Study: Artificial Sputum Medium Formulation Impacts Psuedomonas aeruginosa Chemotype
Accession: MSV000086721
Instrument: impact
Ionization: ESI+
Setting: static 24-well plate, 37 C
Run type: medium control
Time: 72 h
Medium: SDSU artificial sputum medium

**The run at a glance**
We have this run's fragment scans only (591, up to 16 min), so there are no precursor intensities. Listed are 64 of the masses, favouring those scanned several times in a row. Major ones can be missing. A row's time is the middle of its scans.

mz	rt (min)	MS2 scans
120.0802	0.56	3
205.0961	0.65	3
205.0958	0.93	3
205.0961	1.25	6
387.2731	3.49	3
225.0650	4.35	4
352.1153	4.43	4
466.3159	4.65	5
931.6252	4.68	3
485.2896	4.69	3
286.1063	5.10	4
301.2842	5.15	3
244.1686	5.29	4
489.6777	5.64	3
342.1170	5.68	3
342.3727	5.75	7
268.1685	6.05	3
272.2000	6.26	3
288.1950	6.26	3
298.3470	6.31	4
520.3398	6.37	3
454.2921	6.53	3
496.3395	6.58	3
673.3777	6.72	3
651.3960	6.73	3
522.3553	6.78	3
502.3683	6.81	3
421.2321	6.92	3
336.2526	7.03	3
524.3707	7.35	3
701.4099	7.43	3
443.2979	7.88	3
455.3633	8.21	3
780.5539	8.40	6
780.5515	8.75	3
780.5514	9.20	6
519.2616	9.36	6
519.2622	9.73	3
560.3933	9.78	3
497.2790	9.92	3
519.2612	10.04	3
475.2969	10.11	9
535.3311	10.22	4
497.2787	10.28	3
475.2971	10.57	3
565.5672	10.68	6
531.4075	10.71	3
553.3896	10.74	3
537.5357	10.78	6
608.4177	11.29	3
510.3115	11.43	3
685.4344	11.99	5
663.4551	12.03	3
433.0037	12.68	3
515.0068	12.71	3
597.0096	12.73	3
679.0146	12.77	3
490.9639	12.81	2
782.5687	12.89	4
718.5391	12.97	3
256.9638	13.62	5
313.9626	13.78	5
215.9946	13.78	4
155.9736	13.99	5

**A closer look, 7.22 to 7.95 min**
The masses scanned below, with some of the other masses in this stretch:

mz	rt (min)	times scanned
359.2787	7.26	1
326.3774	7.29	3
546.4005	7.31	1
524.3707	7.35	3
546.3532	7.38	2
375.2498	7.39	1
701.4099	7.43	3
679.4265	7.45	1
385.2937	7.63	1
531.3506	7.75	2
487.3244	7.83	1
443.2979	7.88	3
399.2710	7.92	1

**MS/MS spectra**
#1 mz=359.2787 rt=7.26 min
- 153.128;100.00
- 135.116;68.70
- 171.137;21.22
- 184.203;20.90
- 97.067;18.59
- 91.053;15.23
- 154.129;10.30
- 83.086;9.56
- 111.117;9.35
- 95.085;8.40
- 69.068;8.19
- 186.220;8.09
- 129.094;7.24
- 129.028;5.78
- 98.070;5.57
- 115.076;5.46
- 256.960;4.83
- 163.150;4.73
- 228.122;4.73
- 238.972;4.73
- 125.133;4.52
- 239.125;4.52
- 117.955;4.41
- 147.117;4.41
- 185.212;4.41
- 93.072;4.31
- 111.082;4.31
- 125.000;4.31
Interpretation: Ion C20H39O5+, likely [M+H]+ of C20H38O5; structure open.

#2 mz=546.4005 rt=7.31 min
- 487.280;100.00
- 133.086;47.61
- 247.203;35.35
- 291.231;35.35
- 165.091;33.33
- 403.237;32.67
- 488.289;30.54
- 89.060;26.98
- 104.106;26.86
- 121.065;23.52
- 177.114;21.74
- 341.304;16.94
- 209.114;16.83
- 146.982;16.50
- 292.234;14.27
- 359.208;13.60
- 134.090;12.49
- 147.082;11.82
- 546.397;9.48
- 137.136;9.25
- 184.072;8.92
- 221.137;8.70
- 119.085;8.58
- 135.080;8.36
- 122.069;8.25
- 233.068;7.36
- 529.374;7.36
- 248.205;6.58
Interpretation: The ion is C29H56NO8+.
Assigned peaks:
  119.085 = C9H11+
  121.065 = C8H9O+
  135.080 = C9H11O+
  165.091 = C10H13O2+
  247.203 = C17H27O+
  291.231 = C19H31O2+
  341.304 = C21H41O3+
  529.374 = C29H53O8+ loss of NH3
  546.397 = C29H56NO8+ precursor

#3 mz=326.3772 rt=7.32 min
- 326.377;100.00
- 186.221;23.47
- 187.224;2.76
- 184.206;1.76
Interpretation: [M]+ of C22H48N; probably Didecyl-dimethylammonium, CCCCCCCCCC[N+](C)(C)CCCCCCCCCC or a near isomer.
Assigned peaks:
  184.206 = C12H26N+
  186.221 = C12H28N+
  326.377 = C22H48N+ precursor

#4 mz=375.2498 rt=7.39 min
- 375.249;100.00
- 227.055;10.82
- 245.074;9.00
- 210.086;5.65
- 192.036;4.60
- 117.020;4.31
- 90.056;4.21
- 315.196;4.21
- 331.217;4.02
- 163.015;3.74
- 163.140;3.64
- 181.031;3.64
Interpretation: Ion formula probably C21H36NaO4+. Another ion of the same compound would help confirm this.

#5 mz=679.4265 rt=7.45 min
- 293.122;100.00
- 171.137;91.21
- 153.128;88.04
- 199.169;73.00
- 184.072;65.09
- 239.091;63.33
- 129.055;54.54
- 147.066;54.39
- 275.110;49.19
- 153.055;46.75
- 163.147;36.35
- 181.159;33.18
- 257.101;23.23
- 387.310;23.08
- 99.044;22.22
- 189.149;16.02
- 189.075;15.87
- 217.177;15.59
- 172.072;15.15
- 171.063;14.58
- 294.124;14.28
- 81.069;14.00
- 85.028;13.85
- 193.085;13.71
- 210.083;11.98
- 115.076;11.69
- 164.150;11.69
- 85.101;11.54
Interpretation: Fragments with one fitting formula: 153.128 C10H17O+, 115.076 C6H11O2+, 85.101 C6H13+, 85.028 C4H5O2+, 81.069 C6H9+.

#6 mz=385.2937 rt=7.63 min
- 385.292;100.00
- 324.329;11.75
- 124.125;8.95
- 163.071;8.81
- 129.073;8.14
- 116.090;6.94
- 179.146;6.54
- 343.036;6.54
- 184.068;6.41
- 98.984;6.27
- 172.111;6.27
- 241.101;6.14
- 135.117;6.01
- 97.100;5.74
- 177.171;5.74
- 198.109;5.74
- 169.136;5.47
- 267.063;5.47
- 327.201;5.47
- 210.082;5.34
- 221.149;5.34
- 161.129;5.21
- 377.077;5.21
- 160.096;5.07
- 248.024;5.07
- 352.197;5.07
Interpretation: Ion formula probably C22H41O5+. A better scan would help confirm this.

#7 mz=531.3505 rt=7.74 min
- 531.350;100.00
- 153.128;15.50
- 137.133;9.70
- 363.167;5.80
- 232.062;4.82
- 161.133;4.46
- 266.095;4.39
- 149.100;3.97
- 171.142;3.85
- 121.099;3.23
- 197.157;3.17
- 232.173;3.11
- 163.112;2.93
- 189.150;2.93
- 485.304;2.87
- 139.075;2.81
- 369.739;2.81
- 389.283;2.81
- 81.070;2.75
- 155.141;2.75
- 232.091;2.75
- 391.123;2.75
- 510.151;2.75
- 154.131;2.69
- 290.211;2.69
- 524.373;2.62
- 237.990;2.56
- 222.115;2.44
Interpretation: The ion is C28H51O9+. A better scan would help confirm this.

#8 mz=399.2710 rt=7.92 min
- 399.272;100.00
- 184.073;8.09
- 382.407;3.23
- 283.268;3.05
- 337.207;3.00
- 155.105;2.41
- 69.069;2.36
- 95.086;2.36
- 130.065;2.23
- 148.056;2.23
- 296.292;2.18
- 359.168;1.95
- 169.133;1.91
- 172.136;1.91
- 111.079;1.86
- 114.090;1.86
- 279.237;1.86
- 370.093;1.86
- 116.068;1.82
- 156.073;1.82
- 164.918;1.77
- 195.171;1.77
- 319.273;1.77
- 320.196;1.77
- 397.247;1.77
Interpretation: Fragments with one fitting formula: 130.065 C9H8N+, 95.086 C7H11+, 69.069 C5H9+.

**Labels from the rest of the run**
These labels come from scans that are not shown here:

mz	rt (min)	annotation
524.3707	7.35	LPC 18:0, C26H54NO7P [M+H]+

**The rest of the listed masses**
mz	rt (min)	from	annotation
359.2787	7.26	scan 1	probably C20H38O5 [M+H]+
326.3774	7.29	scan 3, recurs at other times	likely Didecyl-dimethylammonium or an isomer, C22H48N [M]+, usually a lab contaminant (perhaps background, or a peak's tail)
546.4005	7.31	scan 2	C29H56NO8+
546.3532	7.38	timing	probably [M+Na]+ of the molecule that gives 524.3707 (LPC 18:0)
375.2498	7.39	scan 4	tentatively C21H36NaO4+
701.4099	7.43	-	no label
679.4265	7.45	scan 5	no label
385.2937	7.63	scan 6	tentatively C22H41O5+
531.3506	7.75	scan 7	probably C28H51O9+, in a PEG-type series, so probably a contaminant
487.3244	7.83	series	likely an ethoxylated polymer, in a series 44.026 Da apart in neutral mass
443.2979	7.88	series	likely an ethoxylated polymer, in a series 44.026 Da apart in neutral mass
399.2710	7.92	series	likely an ethoxylated polymer, in a series 44.026 Da apart in neutral mass

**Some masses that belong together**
- At 7.35 min, 2 masses probably come from one molecule, LPC 18:0 (C26H54NO7P): 524.3707 [M+H]+ and 546.3532 [M+Na]+.